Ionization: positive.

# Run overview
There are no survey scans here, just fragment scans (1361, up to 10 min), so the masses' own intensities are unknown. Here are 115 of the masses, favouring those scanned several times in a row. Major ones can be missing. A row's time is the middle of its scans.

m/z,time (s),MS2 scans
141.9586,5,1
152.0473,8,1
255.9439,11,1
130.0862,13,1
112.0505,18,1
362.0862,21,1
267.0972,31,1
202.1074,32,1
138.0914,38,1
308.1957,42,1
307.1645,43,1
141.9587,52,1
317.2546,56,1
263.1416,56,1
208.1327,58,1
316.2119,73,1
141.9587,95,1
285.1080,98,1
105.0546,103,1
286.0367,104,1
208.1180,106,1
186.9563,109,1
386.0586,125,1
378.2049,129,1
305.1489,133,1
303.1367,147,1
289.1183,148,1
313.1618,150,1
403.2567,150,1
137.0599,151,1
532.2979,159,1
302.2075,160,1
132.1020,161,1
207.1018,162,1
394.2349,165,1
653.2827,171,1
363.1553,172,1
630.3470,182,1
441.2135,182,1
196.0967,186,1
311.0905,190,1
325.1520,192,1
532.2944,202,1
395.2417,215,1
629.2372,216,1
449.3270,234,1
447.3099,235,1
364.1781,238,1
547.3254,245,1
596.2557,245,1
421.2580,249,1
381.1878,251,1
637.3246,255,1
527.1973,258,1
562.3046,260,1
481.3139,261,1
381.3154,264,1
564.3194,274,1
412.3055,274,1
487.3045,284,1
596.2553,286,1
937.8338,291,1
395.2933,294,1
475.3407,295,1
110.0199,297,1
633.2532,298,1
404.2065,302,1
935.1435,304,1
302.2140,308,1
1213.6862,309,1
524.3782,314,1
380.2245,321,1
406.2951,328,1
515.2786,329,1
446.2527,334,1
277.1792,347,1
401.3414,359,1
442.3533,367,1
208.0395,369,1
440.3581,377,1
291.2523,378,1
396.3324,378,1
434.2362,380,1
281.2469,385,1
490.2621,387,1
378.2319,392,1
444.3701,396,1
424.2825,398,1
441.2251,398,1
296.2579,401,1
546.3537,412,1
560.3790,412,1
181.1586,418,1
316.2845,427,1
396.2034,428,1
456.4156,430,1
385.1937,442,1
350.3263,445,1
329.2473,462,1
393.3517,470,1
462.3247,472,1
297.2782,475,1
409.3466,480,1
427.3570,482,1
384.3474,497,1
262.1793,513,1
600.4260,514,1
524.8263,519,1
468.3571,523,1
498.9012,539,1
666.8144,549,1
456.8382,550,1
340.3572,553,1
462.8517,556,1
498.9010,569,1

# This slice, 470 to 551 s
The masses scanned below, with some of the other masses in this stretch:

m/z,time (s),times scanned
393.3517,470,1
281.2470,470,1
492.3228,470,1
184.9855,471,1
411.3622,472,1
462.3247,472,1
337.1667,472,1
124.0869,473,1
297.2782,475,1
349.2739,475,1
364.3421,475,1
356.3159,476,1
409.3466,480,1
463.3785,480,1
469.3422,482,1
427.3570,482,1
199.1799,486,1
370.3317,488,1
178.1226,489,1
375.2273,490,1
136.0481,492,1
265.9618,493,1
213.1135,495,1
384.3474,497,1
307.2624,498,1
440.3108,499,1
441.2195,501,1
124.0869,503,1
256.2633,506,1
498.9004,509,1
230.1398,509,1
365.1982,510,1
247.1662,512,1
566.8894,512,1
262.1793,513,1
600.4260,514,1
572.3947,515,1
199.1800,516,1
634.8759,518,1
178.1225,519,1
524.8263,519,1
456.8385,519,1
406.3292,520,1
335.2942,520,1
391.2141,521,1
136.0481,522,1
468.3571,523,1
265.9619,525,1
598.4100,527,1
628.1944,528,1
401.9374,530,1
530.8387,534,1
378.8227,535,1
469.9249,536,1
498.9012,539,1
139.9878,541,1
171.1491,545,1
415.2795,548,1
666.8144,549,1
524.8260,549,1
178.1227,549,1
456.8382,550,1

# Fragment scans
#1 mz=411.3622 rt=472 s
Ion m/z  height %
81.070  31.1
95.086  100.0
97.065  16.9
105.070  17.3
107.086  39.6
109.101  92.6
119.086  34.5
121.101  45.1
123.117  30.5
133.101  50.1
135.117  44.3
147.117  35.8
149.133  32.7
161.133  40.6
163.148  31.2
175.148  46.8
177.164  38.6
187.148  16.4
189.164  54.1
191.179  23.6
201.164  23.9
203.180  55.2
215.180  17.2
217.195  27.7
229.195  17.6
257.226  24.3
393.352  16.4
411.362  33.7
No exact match. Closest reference: Beta-Boswellic acid, CC1CCC2(C)CCC3(C)C(=CCC4C5(C)CCC(O)C(C)(C(=O)O)C5CCC43C)C2C1C ([M+H-H2O]+ 439.3571), shifted by -27.9949 (-CO). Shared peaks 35, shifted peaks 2. Ion formula C29H47O+. The link is tentative.
Peak formulas, by exact mass: m/z 81.070 C6H9+ | m/z 95.086 C7H11+ | m/z 105.070 C8H9+ | m/z 107.086 C8H11+ | m/z 109.101 C8H13+ | m/z 119.086 C9H11+ | m/z 121.101 C9H13+ | m/z 123.117 C9H15+ | m/z 133.101 C10H13+ | m/z 135.117 C10H15+ | m/z 147.117 C11H15+ | m/z 149.133 C11H17+ | m/z 161.133 C12H17+ | m/z 163.148 C12H19+ | m/z 175.148 C13H19+ | m/z 177.164 C13H21+ | m/z 187.148 C14H19+ | m/z 189.164 C14H21+ | m/z 191.179 C14H23+ | m/z 201.164 C15H21+ | m/z 203.180 C15H23+ | m/z 215.180 C16H23+ | m/z 217.195 C16H25+ | m/z 411.362 C29H47O+ (precursor)

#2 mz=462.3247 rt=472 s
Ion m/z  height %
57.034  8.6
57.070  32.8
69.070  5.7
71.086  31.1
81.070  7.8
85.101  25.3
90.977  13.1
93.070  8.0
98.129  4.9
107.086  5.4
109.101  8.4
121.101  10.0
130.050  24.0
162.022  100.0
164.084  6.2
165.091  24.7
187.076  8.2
Formula only (level 4): ion C24H48NO5S+; adduct uncertain.
Peak formulas, by exact mass: m/z 57.034 C3H5O+ | m/z 57.070 C4H9+ | m/z 69.070 C5H9+ | m/z 71.086 C5H11+ | m/z 81.070 C6H9+ | m/z 85.101 C6H13+ | m/z 93.070 C7H9+ | m/z 107.086 C8H11+ | m/z 109.101 C8H13+ | m/z 121.101 C9H13+ | m/z 130.050 C5H8NO3+ | m/z 162.022 C5H8NO3S+ | m/z 165.091 C10H13O2+ | m/z 187.076 C12H11O2+

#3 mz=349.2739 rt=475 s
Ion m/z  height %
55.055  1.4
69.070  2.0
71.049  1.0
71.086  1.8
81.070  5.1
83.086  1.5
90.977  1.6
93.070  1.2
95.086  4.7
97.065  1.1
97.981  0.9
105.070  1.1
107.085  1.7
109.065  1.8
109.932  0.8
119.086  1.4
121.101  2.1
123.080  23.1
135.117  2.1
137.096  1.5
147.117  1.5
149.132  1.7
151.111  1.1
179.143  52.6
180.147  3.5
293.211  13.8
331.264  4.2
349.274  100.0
Composition C22H37O3+; not identified further. (p = 0.99).
Peak formulas, by exact mass: m/z 81.070 C6H9+ | m/z 95.086 C7H11+ | m/z 121.101 C9H13+ | m/z 123.080 C8H11O+ | m/z 135.117 C10H15+ | m/z 179.143 C12H19O+ | m/z 293.211 C18H29O3+ loss of C4H8 | m/z 331.264 C22H35O2+ loss of H2O | m/z 349.274 C22H37O3+ (precursor)

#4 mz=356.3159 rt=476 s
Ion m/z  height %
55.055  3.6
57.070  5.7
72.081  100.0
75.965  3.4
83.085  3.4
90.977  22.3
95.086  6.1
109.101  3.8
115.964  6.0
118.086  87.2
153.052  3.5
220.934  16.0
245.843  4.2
C21H42NO3+; most likely C21H41NO3 as [M+H]+. No structure assigned. (p = 0.96). Likely class: Carboxylic acids and derivatives.
Peak formulas, by exact mass: m/z 57.070 C4H9+ | m/z 72.081 C4H10N+ | m/z 95.086 C7H11+ | m/z 118.086 C5H12NO2+

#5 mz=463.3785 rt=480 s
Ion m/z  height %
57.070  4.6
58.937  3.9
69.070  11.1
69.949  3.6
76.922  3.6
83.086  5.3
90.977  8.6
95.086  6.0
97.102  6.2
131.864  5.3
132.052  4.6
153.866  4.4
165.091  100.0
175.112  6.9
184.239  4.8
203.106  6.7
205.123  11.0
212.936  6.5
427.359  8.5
C29H51O4+; most likely C29H50O4 as [M+H]+. No structure assigned. (p = 0.93). Likely class: Prenol lipids.
Peak formulas, by exact mass: m/z 57.070 C4H9+ | m/z 69.070 C5H9+ | m/z 83.086 C6H11+ | m/z 95.086 C7H11+ | m/z 97.102 C7H13+ | m/z 165.091 C10H13O2+ | m/z 175.112 C12H15O+ | m/z 203.106 C13H15O2+ | m/z 205.123 C13H17O2+ | m/z 427.359 C29H47O2+ loss of 2 H2O
Possible structures for C29H50O4 [M+H]+ (probability): Cc1c(C)c2c(c(C)c1O)CCC(C)(CCCC(C)CCCC(C)(O)CCCC(C)(C)O)O2 45% | Cc1c(C)c2c(c(C)c1O)CCC(C)(CCCC(C)CC(O)CC(C)CCCC(C)(C)O)O2 7% | CC1=C(C)C(=O)C(CCC(C)(O)CCCC(C)CCCC(C)CCCC(C)CO)=C(C)C1=O 4% | something else 44%

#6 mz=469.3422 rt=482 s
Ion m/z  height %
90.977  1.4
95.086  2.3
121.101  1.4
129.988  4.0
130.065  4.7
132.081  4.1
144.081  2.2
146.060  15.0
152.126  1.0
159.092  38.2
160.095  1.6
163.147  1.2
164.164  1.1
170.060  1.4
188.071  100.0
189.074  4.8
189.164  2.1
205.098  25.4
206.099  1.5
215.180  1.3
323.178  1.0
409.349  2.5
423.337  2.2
Composition C29H45N2O3+; not identified further. (p = 1.00).
Peak formulas, by exact mass: m/z 130.065 C9H8N+ | m/z 132.081 C9H10N+ | m/z 146.060 C9H8NO+ | m/z 159.092 C10H11N2+ | m/z 188.071 C11H10NO2+ | m/z 205.098 C11H13N2O2+

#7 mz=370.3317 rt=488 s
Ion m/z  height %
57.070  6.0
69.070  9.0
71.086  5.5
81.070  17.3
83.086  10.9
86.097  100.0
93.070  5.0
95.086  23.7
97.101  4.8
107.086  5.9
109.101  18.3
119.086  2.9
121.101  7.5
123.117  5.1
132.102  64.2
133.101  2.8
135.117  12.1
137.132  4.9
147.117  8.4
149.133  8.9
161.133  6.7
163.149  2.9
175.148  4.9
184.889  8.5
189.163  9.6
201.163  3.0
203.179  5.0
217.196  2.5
C22H44NO3+; most likely C22H43NO3 as [M+H]+. No structure assigned. (p = 0.93).
Peak formulas, by exact mass: m/z 57.070 C4H9+ | m/z 69.070 C5H9+ | m/z 71.086 C5H11+ | m/z 81.070 C6H9+ | m/z 83.086 C6H11+ | m/z 86.097 C5H12N+ | m/z 93.070 C7H9+ | m/z 95.086 C7H11+ | m/z 97.101 C7H13+ | m/z 107.086 C8H11+ | m/z 109.101 C8H13+ | m/z 121.101 C9H13+ | m/z 123.117 C9H15+ | m/z 132.102 C6H14NO2+ | m/z 135.117 C10H15+ | m/z 137.132 C10H17+ | m/z 147.117 C11H15+ | m/z 149.133 C11H17+ | m/z 161.133 C12H17+ | m/z 175.148 C13H19+ | m/z 189.163 C14H21+ | m/z 203.179 C15H23+

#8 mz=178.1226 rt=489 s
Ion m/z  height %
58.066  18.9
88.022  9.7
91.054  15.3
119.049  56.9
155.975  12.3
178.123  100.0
Composition C11H16NO+; not identified further. (p = 1.00).
Peak formulas, by exact mass: m/z 58.066 C3H8N+ | m/z 91.054 C7H7+ loss of C4H9NO | m/z 119.049 C8H7O+ loss of C3H9N | m/z 178.123 C11H16NO+ (precursor)
Possible structures for C11H16NO [M]+ (probability): (3-formylphenyl)methyl-trimethylazanium, C[N+](C)(C)Cc1cccc(C=O)c1 34% | (2-formylphenyl)methyl-trimethylazanium, C[N+](C)(C)Cc1ccccc1C=O 27% | trimethyl(phenacyl)azanium, C[N+](C)(C)CC(=O)c1ccccc1 16% | (4-formylphenyl)methyl-trimethylazanium, C[N+](C)(C)Cc1ccc(C=O)cc1 4% | something else 19%

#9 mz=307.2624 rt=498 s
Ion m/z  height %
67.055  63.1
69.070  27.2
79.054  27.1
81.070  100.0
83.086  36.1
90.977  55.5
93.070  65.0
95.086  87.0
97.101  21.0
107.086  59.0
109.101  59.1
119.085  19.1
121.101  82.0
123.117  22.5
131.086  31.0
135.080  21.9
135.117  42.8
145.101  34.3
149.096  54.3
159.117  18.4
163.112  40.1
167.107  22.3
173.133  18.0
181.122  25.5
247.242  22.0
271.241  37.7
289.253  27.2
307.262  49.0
Composition C20H35O2+; not identified further. (p = 1.00).
Peak formulas, by exact mass: m/z 67.055 C5H7+ | m/z 69.070 C5H9+ | m/z 79.054 C6H7+ | m/z 81.070 C6H9+ | m/z 83.086 C6H11+ | m/z 93.070 C7H9+ | m/z 95.086 C7H11+ | m/z 97.101 C7H13+ | m/z 107.086 C8H11+ | m/z 109.101 C8H13+ | m/z 119.085 C9H11+ | m/z 121.101 C9H13+ | m/z 123.117 C9H15+ | m/z 131.086 C10H11+ | m/z 135.080 C9H11O+ | m/z 135.117 C10H15+ | m/z 145.101 C11H13+ | m/z 149.096 C10H13O+ | m/z 159.117 C12H15+ | m/z 163.112 C11H15O+ | m/z 167.107 C10H15O2+ | m/z 181.122 C11H17O2+ | m/z 247.242 C18H31+ loss of C2H4O2 | m/z 271.241 C20H31+ loss of 2 H2O | m/z 289.253 C20H33O+ loss of H2O | m/z 307.262 C20H35O2+ (precursor)

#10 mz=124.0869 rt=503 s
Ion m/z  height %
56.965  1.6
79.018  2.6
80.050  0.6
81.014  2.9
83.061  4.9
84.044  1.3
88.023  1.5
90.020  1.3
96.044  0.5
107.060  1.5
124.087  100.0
Composition C6H10N3+; not identified further.

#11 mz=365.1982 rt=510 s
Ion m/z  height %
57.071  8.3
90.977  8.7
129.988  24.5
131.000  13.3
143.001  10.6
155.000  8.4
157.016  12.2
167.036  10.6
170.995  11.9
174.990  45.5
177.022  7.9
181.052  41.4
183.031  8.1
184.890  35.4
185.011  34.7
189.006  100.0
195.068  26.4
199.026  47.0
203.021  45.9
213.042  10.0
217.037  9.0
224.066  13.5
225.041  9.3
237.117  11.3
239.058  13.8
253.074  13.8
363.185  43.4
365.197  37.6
Reads as metal adduct ion. (p = 0.73)

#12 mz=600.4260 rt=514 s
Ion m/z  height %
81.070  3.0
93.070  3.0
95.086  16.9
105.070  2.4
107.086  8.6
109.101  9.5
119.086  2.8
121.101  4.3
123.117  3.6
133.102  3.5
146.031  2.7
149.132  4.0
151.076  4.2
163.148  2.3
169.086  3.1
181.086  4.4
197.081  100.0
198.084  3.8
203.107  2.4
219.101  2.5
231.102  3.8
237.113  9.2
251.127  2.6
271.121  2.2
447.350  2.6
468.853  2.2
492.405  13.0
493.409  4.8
Ion formula probably C36H58NO6+. (p = 0.69).
Peak formulas, by exact mass: m/z 95.086 C7H11+ | m/z 107.086 C8H11+ | m/z 109.101 C8H13+ | m/z 121.101 C9H13+ | m/z 149.132 C11H17+ | m/z 151.076 C9H11O2+ | m/z 181.086 C10H13O3+ | m/z 197.081 C10H13O4+ | m/z 237.113 C13H17O4+ | m/z 492.405 C30H54NO4+

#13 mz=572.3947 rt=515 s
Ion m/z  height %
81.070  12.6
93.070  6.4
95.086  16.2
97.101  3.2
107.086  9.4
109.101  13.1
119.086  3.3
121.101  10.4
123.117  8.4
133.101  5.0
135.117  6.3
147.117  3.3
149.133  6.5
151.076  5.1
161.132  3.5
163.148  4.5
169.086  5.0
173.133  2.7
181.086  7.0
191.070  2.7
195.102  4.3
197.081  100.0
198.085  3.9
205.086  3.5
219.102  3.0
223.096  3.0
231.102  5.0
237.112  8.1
C34H54NO6+; most likely C34H50O6 as [M+NH4]+. No structure assigned. (p = 0.85).
Peak formulas, by exact mass: m/z 81.070 C6H9+ | m/z 93.070 C7H9+ | m/z 95.086 C7H11+ | m/z 107.086 C8H11+ | m/z 109.101 C8H13+ | m/z 121.101 C9H13+ | m/z 123.117 C9H15+ | m/z 133.101 C10H13+ | m/z 135.117 C10H15+ | m/z 149.133 C11H17+ | m/z 151.076 C9H11O2+ | m/z 163.148 C12H19+ | m/z 169.086 C9H13O3+ | m/z 181.086 C10H13O3+ | m/z 195.102 C11H15O3+ | m/z 197.081 C10H13O4+ | m/z 231.102 C14H15O3+ | m/z 237.112 C13H17O4+

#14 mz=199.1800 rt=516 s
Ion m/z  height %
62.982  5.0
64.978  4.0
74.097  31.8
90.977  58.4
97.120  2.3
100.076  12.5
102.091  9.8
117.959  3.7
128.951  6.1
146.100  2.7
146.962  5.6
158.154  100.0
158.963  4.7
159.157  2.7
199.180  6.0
Ion formula probably C11H23N2O+. (p = 0.89).
Peak formulas, by exact mass: m/z 74.097 C4H12N+ | m/z 100.076 C5H10NO+ loss of C6H13N | m/z 102.091 C5H12NO+ loss of C6H11N | m/z 158.154 C9H20NO+ loss of C2H3N | m/z 199.180 C11H23N2O+ (precursor)

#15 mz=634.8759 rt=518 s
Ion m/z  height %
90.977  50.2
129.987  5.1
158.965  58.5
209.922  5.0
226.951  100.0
Reads as salt cluster ion. (p = 0.80)

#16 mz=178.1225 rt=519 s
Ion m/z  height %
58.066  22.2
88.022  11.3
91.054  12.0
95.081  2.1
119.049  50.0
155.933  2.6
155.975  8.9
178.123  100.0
Composition C11H16NO+; not identified further. (p = 1.00).
Peak formulas, by exact mass: m/z 58.066 C3H8N+ | m/z 91.054 C7H7+ loss of C4H9NO | m/z 119.049 C8H7O+ loss of C3H9N | m/z 178.123 C11H16NO+ (precursor)
Possible structures for C11H16NO [M]+ (probability): (3-formylphenyl)methyl-trimethylazanium, C[N+](C)(C)Cc1cccc(C=O)c1 34% | (2-formylphenyl)methyl-trimethylazanium, C[N+](C)(C)Cc1ccccc1C=O 27% | trimethyl(phenacyl)azanium, C[N+](C)(C)CC(=O)c1ccccc1 16% | (4-formylphenyl)methyl-trimethylazanium, C[N+](C)(C)Cc1ccc(C=O)cc1 4% | something else 19%

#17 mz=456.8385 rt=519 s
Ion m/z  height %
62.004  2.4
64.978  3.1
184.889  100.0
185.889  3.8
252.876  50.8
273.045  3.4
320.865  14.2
Reads as inorganic or metal-containing ion. (p = 0.80)

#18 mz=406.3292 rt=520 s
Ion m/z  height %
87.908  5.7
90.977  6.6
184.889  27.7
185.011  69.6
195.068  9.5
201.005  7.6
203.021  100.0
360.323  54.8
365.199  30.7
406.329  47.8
Ion formula probably C23H45NNaO3+. Another ion of the same compound would help confirm this.

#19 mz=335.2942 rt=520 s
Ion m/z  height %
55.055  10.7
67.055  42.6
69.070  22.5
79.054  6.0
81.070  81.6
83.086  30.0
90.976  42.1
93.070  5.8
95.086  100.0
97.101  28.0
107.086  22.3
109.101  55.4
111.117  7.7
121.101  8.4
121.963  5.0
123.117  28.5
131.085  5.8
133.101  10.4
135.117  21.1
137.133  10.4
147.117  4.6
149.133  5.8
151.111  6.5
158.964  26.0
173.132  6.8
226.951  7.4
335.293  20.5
Composition C22H39O2+; not identified further. (p = 1.00).
Peak formulas, by exact mass: m/z 55.055 C4H7+ | m/z 67.055 C5H7+ | m/z 69.070 C5H9+ | m/z 79.054 C6H7+ | m/z 81.070 C6H9+ | m/z 83.086 C6H11+ | m/z 93.070 C7H9+ | m/z 95.086 C7H11+ | m/z 97.101 C7H13+ | m/z 107.086 C8H11+ | m/z 109.101 C8H13+ | m/z 111.117 C8H15+ | m/z 121.101 C9H13+ | m/z 123.117 C9H15+ | m/z 131.085 C10H11+ | m/z 133.101 C10H13+ | m/z 135.117 C10H15+ | m/z 137.133 C10H17+ | m/z 147.117 C11H15+ | m/z 149.133 C11H17+ | m/z 151.111 C10H15O+ | m/z 173.132 C13H17+ | m/z 335.293 C22H39O2+ (precursor)

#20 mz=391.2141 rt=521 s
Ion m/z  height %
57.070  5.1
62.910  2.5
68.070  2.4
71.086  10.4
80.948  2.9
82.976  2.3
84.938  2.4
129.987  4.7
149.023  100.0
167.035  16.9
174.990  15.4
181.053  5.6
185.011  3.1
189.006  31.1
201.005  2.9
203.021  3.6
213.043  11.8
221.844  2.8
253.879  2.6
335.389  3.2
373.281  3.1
Low-mass fragments fit 71.086 C5H11+, 57.070 C4H9+.

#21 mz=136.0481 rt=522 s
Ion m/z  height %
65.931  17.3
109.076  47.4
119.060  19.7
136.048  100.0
Composition C4H7N3NaO+; not identified further. Another ion of the same compound would help confirm this.

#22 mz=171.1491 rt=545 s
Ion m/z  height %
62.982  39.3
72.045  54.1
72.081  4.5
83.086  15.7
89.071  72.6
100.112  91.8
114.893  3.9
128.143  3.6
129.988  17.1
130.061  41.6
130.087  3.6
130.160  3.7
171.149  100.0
C9H19N2O+; most likely C9H18N2O as [M+H]+. No structure assigned. (p = 0.94).
Peak formulas, by exact mass: m/z 72.045 C3H6NO+ loss of C6H13N | m/z 72.081 C4H10N+ loss of C5H9NO | m/z 83.086 C6H11+ loss of C3H8N2O | m/z 89.071 C3H9N2O+ loss of C6H10 | m/z 100.112 C6H14N+ loss of C3H5NO | m/z 171.149 C9H19N2O+ (precursor)

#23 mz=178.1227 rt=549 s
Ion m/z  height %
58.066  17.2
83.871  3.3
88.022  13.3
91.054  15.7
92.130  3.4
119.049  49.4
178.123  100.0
Composition C11H16NO+; not identified further. (p = 1.00).
Peak formulas, by exact mass: m/z 58.066 C3H8N+ | m/z 91.054 C7H7+ loss of C4H9NO | m/z 119.049 C8H7O+ loss of C3H9N | m/z 178.123 C11H16NO+ (precursor)
Possible structures for C11H16NO [M]+ (probability): (3-formylphenyl)methyl-trimethylazanium, C[N+](C)(C)Cc1cccc(C=O)c1 34% | (2-formylphenyl)methyl-trimethylazanium, C[N+](C)(C)Cc1ccccc1C=O 27% | trimethyl(phenacyl)azanium, C[N+](C)(C)CC(=O)c1ccccc1 16% | (4-formylphenyl)methyl-trimethylazanium, C[N+](C)(C)Cc1ccc(C=O)cc1 4% | something else 19%

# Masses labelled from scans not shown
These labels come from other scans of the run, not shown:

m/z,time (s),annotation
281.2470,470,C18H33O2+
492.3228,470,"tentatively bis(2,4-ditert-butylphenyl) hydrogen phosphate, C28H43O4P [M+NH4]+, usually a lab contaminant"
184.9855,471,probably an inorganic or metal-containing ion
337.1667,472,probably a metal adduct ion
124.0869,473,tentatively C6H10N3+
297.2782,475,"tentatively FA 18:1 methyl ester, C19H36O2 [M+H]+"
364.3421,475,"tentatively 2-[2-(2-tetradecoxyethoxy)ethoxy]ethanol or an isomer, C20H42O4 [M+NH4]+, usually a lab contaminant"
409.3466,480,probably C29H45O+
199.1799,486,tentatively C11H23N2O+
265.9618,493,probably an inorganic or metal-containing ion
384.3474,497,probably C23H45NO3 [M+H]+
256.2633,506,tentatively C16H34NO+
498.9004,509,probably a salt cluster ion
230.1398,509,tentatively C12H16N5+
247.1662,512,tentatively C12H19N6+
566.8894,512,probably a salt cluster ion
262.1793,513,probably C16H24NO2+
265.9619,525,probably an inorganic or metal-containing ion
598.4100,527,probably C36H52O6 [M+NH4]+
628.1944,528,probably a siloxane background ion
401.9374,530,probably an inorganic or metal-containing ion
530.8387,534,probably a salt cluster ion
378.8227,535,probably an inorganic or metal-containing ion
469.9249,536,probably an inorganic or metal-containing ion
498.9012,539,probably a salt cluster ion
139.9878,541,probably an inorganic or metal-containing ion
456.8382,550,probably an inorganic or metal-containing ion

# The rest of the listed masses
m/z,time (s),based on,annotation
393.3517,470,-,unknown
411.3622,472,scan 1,C29H47O+
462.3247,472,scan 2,C24H48NO5S+
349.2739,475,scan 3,C22H37O3+
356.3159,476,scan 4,probably C21H41NO3 [M+H]+
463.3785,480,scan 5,probably C29H50O4 [M+H]+
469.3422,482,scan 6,C29H45N2O3+
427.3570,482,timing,probably [M+H-2H2O]+ of the molecule that gives 463.3785 (C29H50O4)
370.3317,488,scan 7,probably C22H43NO3 [M+H]+
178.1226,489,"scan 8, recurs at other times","C11H16NO+ (perhaps background, or a peak's tail)"
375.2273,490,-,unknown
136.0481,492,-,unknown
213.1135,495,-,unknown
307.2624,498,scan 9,C20H35O2+
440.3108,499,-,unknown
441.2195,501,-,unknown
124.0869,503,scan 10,probably C6H10N3+
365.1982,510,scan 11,probably a metal adduct ion
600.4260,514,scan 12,tentatively C36H58NO6+
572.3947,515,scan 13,probably C34H50O6 [M+NH4]+
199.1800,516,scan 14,tentatively C11H23N2O+
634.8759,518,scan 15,probably a salt cluster ion
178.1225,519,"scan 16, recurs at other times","C11H16NO+ (perhaps background, or a peak's tail)"
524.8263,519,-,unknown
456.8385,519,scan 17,probably an inorganic or metal-containing ion
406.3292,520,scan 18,tentatively C23H45NNaO3+
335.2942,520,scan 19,C22H39O2+
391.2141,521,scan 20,unknown
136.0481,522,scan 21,probably C4H7N3NaO+
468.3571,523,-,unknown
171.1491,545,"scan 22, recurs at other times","probably C9H18N2O [M+H]+ (perhaps background, or a peak's tail)"
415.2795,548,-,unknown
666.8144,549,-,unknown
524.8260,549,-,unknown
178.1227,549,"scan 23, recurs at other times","C11H16NO+ (perhaps background, or a peak's tail)"

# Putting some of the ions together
- At 480 s, 2 masses probably come from one molecule, C29H50O4: 463.3785 [M+H]+ and 427.3570 [M+H-2H2O]+.